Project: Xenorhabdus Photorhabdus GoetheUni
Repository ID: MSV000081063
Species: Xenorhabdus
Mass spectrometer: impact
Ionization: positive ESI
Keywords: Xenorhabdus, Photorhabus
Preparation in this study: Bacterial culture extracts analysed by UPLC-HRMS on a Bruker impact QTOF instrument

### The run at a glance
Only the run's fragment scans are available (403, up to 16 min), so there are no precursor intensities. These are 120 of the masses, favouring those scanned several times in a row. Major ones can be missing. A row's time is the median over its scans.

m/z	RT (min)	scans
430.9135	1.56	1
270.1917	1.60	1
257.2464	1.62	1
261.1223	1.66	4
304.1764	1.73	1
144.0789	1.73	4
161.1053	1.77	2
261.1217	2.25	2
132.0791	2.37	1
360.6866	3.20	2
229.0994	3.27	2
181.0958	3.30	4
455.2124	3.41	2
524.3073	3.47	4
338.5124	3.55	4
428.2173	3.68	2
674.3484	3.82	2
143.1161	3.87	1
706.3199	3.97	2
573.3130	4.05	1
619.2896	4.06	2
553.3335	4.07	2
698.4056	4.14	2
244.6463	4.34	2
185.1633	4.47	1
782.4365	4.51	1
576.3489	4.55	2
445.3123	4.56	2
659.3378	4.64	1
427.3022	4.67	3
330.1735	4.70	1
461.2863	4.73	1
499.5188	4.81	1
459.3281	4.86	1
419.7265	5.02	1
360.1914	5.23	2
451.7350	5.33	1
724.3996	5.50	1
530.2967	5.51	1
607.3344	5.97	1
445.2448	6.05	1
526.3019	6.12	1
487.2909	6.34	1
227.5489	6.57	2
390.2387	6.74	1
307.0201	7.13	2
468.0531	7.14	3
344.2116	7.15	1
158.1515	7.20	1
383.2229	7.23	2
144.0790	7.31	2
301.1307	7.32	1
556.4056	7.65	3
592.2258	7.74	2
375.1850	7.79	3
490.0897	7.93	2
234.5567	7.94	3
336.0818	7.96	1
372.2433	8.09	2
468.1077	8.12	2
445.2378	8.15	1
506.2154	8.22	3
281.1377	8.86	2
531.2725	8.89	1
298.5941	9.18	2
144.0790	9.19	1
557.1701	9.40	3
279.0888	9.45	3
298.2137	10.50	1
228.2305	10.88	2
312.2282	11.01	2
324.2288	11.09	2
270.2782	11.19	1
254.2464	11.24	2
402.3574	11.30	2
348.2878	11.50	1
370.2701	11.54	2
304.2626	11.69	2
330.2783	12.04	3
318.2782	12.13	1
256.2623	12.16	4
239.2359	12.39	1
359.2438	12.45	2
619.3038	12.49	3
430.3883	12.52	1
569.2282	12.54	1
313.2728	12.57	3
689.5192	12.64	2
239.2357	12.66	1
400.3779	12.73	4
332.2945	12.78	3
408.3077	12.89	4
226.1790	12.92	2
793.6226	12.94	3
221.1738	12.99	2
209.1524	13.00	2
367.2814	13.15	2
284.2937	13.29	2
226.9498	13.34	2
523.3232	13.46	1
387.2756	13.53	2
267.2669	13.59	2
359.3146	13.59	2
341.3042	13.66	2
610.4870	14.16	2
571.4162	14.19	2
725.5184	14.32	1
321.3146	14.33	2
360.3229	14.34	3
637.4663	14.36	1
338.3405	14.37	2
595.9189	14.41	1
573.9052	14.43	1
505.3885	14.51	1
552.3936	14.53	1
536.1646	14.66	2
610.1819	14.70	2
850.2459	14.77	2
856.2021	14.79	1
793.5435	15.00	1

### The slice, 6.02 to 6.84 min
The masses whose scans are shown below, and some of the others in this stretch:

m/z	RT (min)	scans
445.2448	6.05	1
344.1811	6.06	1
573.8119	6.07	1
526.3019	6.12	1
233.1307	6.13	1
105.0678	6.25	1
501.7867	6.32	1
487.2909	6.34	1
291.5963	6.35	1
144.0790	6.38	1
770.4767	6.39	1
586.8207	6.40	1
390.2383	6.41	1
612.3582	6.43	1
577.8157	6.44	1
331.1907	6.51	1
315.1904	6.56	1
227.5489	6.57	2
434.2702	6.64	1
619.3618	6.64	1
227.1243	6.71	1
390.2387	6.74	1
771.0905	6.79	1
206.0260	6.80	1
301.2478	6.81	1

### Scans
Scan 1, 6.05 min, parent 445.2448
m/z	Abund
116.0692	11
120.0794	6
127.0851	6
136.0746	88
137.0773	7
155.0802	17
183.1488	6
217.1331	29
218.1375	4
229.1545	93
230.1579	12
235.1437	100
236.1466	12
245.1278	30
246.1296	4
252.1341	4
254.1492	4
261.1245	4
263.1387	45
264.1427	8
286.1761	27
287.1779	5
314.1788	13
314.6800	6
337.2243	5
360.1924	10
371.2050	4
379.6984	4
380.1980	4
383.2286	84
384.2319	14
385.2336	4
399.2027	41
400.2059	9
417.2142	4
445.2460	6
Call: Mass differences fit C2H6O to 399.2027. Small ions: 120.0794 C8H10N+, 116.0692 C5H10NO2+.

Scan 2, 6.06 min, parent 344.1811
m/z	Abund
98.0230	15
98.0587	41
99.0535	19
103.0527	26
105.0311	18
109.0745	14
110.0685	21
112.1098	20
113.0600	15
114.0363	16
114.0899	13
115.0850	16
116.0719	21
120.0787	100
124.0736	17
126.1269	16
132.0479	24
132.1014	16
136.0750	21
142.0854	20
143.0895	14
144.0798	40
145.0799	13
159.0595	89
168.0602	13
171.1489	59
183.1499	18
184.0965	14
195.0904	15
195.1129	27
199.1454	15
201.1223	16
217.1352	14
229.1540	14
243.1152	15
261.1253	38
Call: Best ion formula, uncertain: C15H26N3O6+. This spectrum alone may not be enough to confirm it. Confidence 0.63.
Fragment ions:
  229.1540 C11H21N2O3+
  201.1223 C9H17N2O3+
  195.0904 C13H11N2+
  184.0965 C9H14NO3+
  171.1489 C9H19N2O+
  168.0602 C3H10N3O5+
  144.0798 C10H10N+
  142.0854 C7H12NO2+
  136.0750 C8H10NO+
  132.1014 C6H14NO2+
  126.1269 C8H16N+
  124.0736 C7H10NO+
  120.0787 C8H10N+
  115.0850 C5H11N2O+
  114.0899 C6H12NO+
  113.0600 C6H9O2+
  112.1098 C7H14N+
  109.0745 C6H9N2+
  103.0527 C8H7+
  99.0535 C4H7N2O+
  98.0587 C5H8NO+
  98.0230 C4H4NO2+

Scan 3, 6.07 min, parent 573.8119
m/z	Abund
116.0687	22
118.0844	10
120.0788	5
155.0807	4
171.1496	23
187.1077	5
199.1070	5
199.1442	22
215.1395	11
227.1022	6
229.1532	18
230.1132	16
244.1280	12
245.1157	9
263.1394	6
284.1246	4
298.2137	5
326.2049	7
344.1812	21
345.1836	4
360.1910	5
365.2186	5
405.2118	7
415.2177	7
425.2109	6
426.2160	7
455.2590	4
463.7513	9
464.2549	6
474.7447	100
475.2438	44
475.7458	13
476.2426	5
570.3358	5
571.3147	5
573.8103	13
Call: Small ions: 118.0844 C5H12NO2+, 116.0687 C5H10NO2+.

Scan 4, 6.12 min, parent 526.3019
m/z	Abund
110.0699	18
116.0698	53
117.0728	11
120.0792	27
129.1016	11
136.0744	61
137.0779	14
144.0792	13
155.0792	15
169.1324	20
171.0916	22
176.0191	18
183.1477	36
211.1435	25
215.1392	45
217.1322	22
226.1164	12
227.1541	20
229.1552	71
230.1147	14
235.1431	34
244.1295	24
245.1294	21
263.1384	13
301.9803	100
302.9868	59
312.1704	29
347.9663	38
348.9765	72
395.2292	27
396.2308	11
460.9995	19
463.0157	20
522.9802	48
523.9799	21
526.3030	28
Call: Small ions: 144.0792 C10H10N+, 116.0698 C5H10NO2+.

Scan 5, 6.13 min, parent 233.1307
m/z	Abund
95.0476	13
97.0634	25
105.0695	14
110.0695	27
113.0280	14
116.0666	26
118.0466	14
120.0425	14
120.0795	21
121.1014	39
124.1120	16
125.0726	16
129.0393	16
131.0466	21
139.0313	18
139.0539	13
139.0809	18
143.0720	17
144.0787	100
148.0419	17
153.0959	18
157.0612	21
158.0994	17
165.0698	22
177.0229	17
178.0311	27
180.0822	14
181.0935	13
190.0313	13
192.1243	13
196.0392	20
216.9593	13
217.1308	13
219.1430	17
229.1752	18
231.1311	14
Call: Small ions: 124.1120 C8H14N+, 105.0695 C8H9+.

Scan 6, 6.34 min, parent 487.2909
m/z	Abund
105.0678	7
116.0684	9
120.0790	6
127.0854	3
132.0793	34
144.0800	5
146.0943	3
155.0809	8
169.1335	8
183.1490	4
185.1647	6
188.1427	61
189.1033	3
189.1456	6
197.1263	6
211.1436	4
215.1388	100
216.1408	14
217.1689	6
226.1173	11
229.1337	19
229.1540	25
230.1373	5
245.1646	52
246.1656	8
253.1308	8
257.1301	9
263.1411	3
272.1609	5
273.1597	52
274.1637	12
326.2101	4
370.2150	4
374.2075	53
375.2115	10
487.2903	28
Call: C26H39N4O5+; most likely C26H38N4O5 as [M+H]+. No structure assigned. Confidence 0.76.
Fragment ions:
  487.2903 C26H39N4O5+ precursor
  374.2075 C25H28NO2+
  272.1609 C17H22NO2+
  257.1301 C20H17+
  253.1308 C16H17N2O+
  229.1540 C11H21N2O3+
  226.1173 C10H16N3O3+
  217.1689 C14H21N2+
  197.1263 C10H17N2O2+
  188.1427 C13H18N+
  155.0809 C7H11N2O2+
  144.0800 C10H10N+
  132.0793 C9H10N+
  120.0790 C8H10N+
  116.0684 C5H10NO2+
  105.0678 C8H9+

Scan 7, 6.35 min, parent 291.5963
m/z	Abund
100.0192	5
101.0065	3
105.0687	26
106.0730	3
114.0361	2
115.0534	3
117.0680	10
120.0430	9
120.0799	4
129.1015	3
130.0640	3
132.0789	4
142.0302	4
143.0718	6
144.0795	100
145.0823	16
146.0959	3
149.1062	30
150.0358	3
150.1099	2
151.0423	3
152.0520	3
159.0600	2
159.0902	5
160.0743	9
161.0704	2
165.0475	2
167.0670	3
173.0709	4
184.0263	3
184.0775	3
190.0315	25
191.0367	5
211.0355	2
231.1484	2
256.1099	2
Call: No annotation.

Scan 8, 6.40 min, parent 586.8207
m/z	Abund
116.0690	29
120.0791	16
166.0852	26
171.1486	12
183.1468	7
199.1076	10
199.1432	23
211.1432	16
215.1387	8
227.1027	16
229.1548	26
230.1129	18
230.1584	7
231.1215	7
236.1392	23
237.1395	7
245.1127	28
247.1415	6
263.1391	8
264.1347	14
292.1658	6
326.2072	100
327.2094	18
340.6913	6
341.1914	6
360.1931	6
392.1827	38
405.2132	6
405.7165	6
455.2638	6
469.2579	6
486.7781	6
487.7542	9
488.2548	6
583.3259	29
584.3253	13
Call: Small ions: 171.1486 C9H19N2O+, 116.0690 C5H10NO2+.

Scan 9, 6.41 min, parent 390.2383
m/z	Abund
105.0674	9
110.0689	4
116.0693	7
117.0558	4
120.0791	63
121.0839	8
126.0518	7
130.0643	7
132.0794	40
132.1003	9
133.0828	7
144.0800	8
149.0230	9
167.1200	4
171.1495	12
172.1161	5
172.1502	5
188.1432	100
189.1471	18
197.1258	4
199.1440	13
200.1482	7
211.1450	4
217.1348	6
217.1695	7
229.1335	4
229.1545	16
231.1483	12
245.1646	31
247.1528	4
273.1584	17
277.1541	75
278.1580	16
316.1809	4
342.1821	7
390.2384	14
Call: Best ion formula, uncertain: C21H32N3O4+. This scan alone may not settle the call. Confidence 0.76.
Fragment ions:
  390.2384 C21H32N3O4+ precursor
  273.1584 C16H21N2O2+
  231.1483 C14H19N2O+
  217.1695 C14H21N2+
  211.1450 C16H19+
  197.1258 C10H17N2O2+
  149.0230 C8H5O3+
  144.0800 C10H10N+
  132.1003 C6H14NO2+
  132.0794 C9H10N+
  130.0643 C9H8N+
  120.0791 C8H10N+
  116.0693 C5H10NO2+
  110.0689 C5H8N3+
  105.0674 C8H9+

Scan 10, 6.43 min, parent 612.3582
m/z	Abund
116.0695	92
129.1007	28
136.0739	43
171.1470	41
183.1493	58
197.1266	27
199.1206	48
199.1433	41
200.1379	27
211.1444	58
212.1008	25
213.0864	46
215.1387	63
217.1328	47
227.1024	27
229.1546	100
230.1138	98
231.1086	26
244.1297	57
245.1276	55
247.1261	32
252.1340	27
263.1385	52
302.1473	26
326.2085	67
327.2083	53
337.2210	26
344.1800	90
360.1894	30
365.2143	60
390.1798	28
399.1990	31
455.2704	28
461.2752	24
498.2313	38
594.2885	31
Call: Small ions: 116.0695 C5H10NO2+.

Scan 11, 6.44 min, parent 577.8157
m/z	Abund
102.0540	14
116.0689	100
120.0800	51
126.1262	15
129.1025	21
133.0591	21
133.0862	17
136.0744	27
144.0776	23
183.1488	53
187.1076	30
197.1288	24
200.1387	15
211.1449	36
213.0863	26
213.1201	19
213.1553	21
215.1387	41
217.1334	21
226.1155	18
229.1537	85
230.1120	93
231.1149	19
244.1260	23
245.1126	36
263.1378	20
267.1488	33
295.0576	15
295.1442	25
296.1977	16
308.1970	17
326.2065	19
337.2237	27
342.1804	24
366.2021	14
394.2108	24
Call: Small ions: 126.1262 C8H16N+, 120.0800 C8H10N+, 116.0689 C5H10NO2+, 102.0540 C4H8NO2+.

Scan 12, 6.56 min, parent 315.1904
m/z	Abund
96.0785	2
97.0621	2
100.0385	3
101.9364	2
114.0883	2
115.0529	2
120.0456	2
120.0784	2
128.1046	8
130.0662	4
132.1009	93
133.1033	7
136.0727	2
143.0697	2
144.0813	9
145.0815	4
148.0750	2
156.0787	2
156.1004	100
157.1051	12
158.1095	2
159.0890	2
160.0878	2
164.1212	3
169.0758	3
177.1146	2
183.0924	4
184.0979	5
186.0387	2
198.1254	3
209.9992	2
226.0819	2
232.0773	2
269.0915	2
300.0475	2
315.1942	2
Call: C15H27N2O5+; most likely C15H26N2O5 as [M+H]+. No structure assigned. Confidence 0.88.
Fragment ions:
  156.1004 C8H14NO2+
  132.1009 C6H14NO2+
  128.1046 C7H14NO+

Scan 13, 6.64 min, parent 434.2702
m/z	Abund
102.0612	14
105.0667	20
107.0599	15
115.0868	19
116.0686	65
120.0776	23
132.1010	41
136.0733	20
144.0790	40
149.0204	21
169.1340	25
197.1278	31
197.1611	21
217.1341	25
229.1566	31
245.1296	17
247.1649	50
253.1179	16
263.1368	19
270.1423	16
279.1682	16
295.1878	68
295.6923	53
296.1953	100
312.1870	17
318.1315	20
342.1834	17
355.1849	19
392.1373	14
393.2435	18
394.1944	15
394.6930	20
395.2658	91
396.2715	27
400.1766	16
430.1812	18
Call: Small ions: 116.0686 C5H10NO2+, 115.0868 C5H11N2O+.

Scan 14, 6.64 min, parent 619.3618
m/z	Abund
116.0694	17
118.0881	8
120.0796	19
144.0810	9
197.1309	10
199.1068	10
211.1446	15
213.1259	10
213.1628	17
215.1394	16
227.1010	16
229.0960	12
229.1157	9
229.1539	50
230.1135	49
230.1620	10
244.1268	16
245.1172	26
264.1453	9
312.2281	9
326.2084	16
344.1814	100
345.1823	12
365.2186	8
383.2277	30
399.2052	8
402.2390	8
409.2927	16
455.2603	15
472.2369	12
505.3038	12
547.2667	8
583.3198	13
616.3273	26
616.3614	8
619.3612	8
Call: Small ions: 120.0796 C8H10N+, 116.0694 C5H10NO2+.

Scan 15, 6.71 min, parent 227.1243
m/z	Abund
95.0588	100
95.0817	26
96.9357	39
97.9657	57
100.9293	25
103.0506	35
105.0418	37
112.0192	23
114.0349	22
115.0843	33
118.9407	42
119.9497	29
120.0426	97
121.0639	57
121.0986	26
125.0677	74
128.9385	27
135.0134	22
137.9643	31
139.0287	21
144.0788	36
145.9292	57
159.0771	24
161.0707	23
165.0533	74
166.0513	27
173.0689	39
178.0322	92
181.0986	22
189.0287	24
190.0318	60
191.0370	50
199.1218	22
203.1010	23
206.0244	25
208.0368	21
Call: Mass differences fit C5H8O4 to 95.0817.

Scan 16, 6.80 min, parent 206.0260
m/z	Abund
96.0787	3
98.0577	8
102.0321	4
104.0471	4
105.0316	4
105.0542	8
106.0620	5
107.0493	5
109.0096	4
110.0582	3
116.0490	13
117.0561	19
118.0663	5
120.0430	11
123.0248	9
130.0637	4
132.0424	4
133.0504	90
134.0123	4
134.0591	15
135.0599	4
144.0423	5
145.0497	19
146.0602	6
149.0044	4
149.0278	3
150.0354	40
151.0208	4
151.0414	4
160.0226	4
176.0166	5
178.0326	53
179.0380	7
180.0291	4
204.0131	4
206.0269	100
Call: Best ion formula, uncertain: C10H8NO2S+. This spectrum alone may not be enough to confirm it. Confidence 0.78.
Fragment ions:
  206.0269 C10H8NO2S+ precursor
  150.0354 C8H8NS+ loss of C2O2
  144.0423 C9H6NO+ loss of CH2OS
  134.0591 C8H8NO+ loss of C2OS
  132.0424 C8H6NO+ loss of C2H2OS
  130.0637 C9H8N+ loss of CO2S
  123.0248 C7H7S+ loss of C3HNO2
  120.0430 C7H6NO+ loss of C3H2OS
  116.0490 C8H6N+ loss of C2H2O2S
  109.0096 C6H5S+ loss of C4H3NO2
  107.0493 C7H7O+ loss of C3HNOS
  105.0316 C7H5O+
  104.0471 C7H6N+

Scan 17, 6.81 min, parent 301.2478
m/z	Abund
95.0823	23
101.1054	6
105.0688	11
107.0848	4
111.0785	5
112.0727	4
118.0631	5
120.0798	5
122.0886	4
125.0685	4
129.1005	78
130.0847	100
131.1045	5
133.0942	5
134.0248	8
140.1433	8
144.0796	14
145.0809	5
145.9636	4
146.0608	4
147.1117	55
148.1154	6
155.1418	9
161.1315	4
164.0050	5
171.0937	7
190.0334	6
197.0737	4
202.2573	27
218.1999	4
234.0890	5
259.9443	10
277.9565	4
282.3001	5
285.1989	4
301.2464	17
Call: [M+H]+ of C16H32N2O3, probably Lys-C10:0, CCCCCCCCCC(=O)NC(CCCCN)C(=O)O. Confidence 0.71.
Fragment ions:
  301.2464 C16H33N2O3+ precursor
  161.1315 C12H17+
  155.1418 C10H19O+
  147.1117 C6H15N2O2+
  144.0796 C10H10N+
  140.1433 C9H18N+
  130.0847 C6H12NO2+
  129.1005 C6H13N2O+
  125.0685 C6H9N2O+
  120.0798 C8H10N+
  118.0631 C8H8N+
  111.0785 C7H11O+
  107.0848 C8H11+
  105.0688 C8H9+
  101.1054 C5H13N2+
Candidates for C16H32N2O3 [M+H]+, with the chance of each:
  Lys-C10:0, CCCCCCCCCC(=O)NC(CCCCN)C(=O)O: 0.71
  something else: 0.29

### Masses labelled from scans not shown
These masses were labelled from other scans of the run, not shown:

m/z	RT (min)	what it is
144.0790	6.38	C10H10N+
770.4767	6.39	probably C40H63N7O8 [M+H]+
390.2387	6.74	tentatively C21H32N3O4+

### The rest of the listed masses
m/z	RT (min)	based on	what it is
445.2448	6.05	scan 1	not assigned
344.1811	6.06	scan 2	tentatively C15H26N3O6+
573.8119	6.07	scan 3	not assigned
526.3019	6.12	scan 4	not assigned
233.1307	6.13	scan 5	not assigned
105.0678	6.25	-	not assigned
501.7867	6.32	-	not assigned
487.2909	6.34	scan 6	probably C26H38N4O5 [M+H]+
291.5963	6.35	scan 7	not assigned
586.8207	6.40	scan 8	not assigned
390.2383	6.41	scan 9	tentatively C21H32N3O4+
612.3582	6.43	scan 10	not assigned
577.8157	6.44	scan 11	not assigned
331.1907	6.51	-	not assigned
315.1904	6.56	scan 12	probably C15H26N2O5 [M+H]+
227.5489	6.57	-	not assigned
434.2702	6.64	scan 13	not assigned
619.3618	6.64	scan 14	not assigned
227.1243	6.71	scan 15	not assigned
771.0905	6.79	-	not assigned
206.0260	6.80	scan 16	tentatively C10H8NO2S+
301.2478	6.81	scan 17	likely Lys-C10:0, C16H32N2O3 [M+H]+